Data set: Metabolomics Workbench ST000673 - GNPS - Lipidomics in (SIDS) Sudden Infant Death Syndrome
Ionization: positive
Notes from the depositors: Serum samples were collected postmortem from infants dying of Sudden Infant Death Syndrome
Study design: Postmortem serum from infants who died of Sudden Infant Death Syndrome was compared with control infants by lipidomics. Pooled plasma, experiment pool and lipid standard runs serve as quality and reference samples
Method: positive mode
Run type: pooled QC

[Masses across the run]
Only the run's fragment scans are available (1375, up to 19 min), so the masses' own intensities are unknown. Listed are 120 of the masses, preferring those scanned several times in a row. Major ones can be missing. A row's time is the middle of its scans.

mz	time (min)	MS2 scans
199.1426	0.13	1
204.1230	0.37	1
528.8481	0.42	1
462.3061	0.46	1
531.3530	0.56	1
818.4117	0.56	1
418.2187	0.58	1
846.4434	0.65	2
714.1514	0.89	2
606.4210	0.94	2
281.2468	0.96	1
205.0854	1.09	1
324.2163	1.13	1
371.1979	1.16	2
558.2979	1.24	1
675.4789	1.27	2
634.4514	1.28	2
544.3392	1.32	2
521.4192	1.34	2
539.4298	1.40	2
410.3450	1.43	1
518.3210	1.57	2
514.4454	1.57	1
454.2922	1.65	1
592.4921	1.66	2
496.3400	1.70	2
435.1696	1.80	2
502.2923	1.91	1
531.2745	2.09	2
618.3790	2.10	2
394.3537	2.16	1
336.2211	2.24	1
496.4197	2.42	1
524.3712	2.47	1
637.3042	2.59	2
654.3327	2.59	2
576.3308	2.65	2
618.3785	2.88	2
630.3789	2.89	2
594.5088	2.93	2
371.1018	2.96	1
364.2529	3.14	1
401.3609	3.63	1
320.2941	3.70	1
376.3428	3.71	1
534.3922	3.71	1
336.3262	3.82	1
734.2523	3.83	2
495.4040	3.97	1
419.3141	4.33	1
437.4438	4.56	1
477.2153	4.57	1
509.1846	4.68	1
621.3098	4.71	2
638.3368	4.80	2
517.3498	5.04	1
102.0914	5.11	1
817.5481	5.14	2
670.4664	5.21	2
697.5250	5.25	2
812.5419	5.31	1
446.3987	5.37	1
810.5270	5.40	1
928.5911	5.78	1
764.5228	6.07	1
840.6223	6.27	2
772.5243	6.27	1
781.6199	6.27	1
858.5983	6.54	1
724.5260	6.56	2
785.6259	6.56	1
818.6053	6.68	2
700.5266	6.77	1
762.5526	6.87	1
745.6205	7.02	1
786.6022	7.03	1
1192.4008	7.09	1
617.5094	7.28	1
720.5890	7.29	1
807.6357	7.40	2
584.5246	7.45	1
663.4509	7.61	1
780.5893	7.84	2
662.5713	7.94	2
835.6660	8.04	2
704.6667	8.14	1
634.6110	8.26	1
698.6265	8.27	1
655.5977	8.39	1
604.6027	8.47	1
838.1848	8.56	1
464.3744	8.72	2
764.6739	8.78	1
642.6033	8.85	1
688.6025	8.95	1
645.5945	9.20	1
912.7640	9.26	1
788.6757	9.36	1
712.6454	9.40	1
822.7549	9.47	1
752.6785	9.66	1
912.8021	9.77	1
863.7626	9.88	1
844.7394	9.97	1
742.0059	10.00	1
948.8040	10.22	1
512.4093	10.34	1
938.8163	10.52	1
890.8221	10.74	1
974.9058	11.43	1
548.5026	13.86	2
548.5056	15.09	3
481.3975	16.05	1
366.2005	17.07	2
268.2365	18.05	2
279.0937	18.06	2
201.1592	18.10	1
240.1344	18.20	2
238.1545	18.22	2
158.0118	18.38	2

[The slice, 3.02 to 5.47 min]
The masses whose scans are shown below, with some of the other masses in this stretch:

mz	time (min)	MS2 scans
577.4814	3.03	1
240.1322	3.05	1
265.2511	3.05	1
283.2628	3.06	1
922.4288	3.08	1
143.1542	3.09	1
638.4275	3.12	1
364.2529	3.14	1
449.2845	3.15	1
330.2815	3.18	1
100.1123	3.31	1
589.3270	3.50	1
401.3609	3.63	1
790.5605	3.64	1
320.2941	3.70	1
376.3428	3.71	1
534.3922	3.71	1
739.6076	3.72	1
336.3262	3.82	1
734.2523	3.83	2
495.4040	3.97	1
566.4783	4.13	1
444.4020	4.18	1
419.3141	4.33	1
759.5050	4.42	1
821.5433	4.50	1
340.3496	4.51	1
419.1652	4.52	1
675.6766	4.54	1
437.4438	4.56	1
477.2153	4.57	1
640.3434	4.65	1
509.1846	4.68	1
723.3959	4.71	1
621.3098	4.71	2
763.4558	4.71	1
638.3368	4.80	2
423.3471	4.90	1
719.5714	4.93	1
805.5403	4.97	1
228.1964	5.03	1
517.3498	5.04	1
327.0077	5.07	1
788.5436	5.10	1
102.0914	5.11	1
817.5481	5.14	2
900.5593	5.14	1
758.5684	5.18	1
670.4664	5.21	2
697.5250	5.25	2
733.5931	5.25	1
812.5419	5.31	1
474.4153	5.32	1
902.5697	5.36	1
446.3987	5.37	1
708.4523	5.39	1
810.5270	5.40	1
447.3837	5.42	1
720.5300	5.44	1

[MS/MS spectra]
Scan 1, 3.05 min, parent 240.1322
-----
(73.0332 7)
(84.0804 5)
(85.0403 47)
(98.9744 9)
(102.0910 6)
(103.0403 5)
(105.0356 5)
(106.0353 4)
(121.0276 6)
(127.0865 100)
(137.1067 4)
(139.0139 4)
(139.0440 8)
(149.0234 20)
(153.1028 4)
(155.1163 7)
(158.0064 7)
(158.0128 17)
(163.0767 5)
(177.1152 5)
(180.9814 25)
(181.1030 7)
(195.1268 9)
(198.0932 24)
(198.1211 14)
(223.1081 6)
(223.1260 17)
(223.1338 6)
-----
Mass differences fit C2H2O to 198.1211. By mass alone: 85.0403 C3H5N2O+.

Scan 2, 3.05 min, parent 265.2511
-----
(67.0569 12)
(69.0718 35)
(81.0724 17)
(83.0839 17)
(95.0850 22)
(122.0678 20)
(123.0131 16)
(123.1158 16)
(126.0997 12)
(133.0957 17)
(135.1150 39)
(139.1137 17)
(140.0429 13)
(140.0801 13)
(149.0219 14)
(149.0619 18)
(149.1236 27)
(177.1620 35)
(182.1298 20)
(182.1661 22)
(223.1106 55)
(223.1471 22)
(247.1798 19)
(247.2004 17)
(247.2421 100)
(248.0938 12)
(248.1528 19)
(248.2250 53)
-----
Mass differences fit NH3 to 248.2250. By mass alone: 95.0850 C7H11+.

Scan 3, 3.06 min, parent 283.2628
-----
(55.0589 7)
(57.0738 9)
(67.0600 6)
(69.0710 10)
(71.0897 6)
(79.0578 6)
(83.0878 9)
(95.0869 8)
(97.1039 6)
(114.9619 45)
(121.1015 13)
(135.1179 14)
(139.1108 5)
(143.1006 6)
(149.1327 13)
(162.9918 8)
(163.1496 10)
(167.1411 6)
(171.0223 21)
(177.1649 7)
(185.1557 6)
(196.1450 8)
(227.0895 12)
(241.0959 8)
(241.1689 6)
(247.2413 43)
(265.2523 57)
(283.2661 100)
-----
Mass differences fit H2O to 265.2523, 2 H2O to 247.2413.

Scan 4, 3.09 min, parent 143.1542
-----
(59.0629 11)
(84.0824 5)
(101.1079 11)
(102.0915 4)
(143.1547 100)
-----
Likely formula C8H18N2 ([M+H]+, ion C8H19N2+).

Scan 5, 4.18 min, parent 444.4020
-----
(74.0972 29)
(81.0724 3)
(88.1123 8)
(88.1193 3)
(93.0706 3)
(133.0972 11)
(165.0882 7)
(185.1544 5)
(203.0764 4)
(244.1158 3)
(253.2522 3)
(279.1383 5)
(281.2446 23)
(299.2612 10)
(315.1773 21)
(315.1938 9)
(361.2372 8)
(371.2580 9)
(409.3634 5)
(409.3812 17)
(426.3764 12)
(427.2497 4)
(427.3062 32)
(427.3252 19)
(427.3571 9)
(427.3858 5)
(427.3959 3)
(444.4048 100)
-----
Mass differences fit H2O + NH3 to 409.3634. By mass alone: 133.0972 C5H13N2O2+, 93.0706 C7H9+, 88.1123 C5H14N+, 74.0972 C4H12N+.

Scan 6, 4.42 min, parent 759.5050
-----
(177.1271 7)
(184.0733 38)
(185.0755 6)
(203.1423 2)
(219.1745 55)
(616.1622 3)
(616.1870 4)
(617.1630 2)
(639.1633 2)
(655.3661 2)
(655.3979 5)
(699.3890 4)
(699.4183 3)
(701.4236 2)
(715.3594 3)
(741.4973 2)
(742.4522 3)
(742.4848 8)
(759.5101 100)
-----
Tentative formulas, best first: C45H67N4O6+ 0.10.

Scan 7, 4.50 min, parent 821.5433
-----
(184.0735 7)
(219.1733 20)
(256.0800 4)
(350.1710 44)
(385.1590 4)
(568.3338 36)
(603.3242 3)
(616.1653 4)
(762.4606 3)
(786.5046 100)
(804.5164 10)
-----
Mass differences fit NH3 to 804.5164, H2O + NH3 to 786.5046.

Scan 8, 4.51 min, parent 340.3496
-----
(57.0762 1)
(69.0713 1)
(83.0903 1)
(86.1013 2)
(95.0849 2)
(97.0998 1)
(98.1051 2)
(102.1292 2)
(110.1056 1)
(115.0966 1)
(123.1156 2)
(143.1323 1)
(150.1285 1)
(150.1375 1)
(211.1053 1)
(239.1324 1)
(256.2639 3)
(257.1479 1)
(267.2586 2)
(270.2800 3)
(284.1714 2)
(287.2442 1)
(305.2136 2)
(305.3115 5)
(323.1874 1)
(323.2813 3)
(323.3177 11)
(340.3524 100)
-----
Mass differences fit H2O + NH3 to 305.3115. By mass alone: 95.0849 C7H11+.

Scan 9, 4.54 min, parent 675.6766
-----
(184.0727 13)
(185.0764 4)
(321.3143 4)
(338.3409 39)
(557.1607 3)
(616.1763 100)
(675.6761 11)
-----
Ion formula C44H87N2O2+; adduct and structure open. A better scan would help confirm this. Much of the strong signal is not assigned to this ion.

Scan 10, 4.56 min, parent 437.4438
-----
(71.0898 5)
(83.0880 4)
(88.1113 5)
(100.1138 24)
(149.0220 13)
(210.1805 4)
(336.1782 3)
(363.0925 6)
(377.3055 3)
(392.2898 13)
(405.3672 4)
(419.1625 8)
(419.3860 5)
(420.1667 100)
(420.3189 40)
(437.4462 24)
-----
Best ion formula, uncertain: C28H57N2O+. Much of the strong signal is not assigned to this ion.

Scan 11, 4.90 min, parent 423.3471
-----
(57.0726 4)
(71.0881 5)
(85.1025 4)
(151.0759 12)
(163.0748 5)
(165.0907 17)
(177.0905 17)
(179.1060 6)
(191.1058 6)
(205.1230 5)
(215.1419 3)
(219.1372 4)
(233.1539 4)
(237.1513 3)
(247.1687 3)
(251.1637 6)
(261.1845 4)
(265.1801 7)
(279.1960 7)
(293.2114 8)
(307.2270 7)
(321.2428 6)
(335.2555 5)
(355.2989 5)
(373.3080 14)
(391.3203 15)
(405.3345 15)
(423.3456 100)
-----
Best ion formula, uncertain: C26H47O4+. Estimated probability 0.69.
Peak assignments: 151.0759 C9H11O2+; 163.0748 C10H11O2+; 165.0907 C10H13O2+; 177.0905 C11H13O2+; 179.1060 C11H15O2+; 191.1058 C12H15O2+; 205.1230 C13H17O2+; 215.1419 C15H19O+; 219.1372 C14H19O2+; 251.1637 C15H23O3+ loss of C11H24O; 265.1801 C16H25O3+ loss of C10H22O; 279.1960 C17H27O3+ loss of C9H20O; 293.2114 C18H29O3+ loss of C8H18O; 307.2270 C19H31O3+ loss of C7H16O; 321.2428 C20H33O3+ loss of C6H14O; 355.2989 C25H39O+; 391.3203 C25H43O3+ loss of CH4O; 405.3345 C26H45O3+ loss of H2O; 423.3456 precursor

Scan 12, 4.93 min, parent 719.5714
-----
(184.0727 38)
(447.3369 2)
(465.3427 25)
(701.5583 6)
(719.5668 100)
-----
Likely formula C39H79N2O7P ([M+H]+, ion C39H80N2O7P+). Estimated probability 0.92.
Peak assignments: 184.0727 C5H15NO4P+; 447.3369 C23H48N2O4P+; 701.5583 C39H78N2O6P+ loss of H2O; 719.5668 precursor

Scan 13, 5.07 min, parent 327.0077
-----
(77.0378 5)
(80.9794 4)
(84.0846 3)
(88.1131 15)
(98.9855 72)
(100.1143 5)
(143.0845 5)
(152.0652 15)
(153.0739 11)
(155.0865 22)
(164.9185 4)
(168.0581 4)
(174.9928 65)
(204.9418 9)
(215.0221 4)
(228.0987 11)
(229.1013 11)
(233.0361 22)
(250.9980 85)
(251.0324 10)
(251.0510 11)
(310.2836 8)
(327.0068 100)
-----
Best ion formula, uncertain: C9H19Cl3O4P+. This spectrum alone may not be enough to confirm it.

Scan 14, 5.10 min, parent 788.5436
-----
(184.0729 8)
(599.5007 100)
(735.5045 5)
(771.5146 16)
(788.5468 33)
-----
Lipid: PG 36:4 (C42H75O10P, [M+NH4]+).
Peak assignments: 599.5007 C39H67O4+; 771.5146 C42H76O10P+ loss of NH3; 788.5468 precursor

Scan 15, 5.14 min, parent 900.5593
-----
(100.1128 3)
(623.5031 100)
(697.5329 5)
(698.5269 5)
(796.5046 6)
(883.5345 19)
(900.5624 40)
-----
PI 38:6, C47H79O13P, [M+NH4]+; phosphatidylinositol by its class-specific fragments.
Peak assignments: 697.5329 C44H74O4P+; 698.5269 C43H73NO4P+; 796.5046 C46H70NO10+; 883.5345 C47H80O13P+ loss of NH3; 900.5624 precursor

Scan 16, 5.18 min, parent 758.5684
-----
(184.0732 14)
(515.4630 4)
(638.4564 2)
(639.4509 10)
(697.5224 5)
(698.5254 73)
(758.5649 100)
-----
[M+H]+ of PC 34:2, C42H80NO8P. Estimated probability 0.97.
Peak assignments: 184.0732 C5H15NO4P+; 698.5254 C40H75O7P+•; 758.5649 precursor

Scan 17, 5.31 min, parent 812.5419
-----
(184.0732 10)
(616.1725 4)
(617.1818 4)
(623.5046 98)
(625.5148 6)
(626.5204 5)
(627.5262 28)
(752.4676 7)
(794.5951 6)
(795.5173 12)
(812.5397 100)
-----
phosphatidylglycerol (or its isomer BMP); PG 38:6; C44H75O10P; [M+NH4]+.
Peak assignments: 795.5173 C44H76O10P+ loss of NH3; 812.5397 precursor

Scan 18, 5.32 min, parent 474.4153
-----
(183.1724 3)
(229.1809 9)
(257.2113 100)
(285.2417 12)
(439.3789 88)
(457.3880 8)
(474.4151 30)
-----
DG 12:0_12:0, C27H52O5, [M+NH4]+; diacylglycerol by its class-specific fragments.
Peak assignments: 229.1809 C13H25O3+; 257.2113 C15H29O3+; 285.2417 C17H33O3+ loss of C10H23NO2; 439.3789 C27H51O4+ loss of H2O + NH3; 457.3880 C27H53O5+ loss of NH3; 474.4151 precursor

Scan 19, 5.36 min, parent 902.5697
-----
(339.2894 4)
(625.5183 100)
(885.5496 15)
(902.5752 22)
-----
Likely formula C47H81O13P ([M+NH4]+, ion C47H85NO13P+). Estimated probability 0.82. Class: Glycerophospholipids.
Peak assignments: 339.2894 C21H39O3+; 885.5496 C47H82O13P+ loss of NH3; 902.5752 precursor

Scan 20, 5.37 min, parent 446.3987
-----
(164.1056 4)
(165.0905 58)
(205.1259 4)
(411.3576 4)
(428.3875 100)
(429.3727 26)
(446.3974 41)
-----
Best ion formula, uncertain: C29H52NO2+. Another ion of the same compound would help confirm this. Estimated probability 0.82.
Peak assignments: 165.0905 C10H13O2+; 428.3875 C29H50NO+ loss of H2O; 429.3727 C29H49O2+ loss of NH3; 446.3974 precursor

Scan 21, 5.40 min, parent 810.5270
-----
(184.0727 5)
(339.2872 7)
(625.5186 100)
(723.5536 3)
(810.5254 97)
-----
phosphatidylserine; PS 38:5; C44H76NO10P; [M+H]+.

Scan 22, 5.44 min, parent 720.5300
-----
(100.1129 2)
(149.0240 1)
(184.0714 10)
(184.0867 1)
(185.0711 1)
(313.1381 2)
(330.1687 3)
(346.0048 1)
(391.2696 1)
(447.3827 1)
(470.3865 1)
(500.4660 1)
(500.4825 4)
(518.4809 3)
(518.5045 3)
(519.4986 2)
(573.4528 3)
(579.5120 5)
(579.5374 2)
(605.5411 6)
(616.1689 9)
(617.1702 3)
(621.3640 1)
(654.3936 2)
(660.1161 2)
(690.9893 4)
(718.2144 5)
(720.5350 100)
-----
Mass differences fit C2H8NO4P to 579.5120. By mass alone: 100.1129 C6H14N+.

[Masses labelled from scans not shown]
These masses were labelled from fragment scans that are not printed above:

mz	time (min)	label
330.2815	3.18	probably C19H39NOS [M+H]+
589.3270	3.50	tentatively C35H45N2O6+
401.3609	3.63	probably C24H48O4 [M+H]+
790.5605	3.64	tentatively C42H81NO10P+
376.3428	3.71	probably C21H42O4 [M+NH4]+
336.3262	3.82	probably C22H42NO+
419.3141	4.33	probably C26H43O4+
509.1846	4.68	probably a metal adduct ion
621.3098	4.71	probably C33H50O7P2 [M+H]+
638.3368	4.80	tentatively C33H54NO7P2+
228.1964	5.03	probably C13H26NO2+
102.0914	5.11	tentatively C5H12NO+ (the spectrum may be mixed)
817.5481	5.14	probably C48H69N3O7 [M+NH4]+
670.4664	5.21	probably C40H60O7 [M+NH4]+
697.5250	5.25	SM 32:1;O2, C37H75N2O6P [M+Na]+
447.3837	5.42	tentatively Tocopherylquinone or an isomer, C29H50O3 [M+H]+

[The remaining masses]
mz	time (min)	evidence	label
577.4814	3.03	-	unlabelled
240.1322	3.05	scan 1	unlabelled
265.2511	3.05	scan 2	unlabelled
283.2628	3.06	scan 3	unlabelled
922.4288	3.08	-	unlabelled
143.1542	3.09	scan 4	probably C8H18N2 [M+H]+
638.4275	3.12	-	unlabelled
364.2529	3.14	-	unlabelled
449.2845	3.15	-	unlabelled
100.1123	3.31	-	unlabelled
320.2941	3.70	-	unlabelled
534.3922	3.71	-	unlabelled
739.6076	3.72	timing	probably [2M+Na]+ of the molecule that gives 376.3428 (C21H42O4)
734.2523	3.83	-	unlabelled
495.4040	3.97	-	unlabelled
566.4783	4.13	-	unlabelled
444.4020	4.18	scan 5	unlabelled
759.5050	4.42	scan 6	unlabelled
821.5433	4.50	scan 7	unlabelled
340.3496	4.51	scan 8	unlabelled
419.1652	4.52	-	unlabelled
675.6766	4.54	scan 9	probably C44H87N2O2+ (the spectrum may be mixed)
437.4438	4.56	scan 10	tentatively C28H57N2O+ (the spectrum may be mixed)
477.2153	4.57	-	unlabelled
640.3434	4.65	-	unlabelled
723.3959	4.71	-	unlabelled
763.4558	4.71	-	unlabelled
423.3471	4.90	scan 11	tentatively C26H47O4+
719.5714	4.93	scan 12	probably C39H79N2O7P [M+H]+
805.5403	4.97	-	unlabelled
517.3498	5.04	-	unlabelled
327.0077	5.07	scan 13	tentatively C9H19Cl3O4P+
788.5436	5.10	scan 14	PG 36:4 or its isomer BMP, C42H75O10P [M+NH4]+
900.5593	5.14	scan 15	PI 38:6, C47H79O13P [M+NH4]+
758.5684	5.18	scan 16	PC 34:2, C42H80NO8P [M+H]+
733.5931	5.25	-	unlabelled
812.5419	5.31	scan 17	PG 38:6 or its isomer BMP, C44H75O10P [M+NH4]+
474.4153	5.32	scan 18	DG 12:0_12:0, C27H52O5 [M+NH4]+
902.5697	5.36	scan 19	probably C47H81O13P [M+NH4]+
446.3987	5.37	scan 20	tentatively C29H52NO2+
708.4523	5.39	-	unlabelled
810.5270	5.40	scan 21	PS 38:5, C44H76NO10P [M+H]+
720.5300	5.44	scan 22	unlabelled

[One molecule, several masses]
- At 3.71 min, 2 masses probably come from one molecule, C21H42O4: 376.3428 [M+NH4]+ and 739.6076 [2M+Na]+.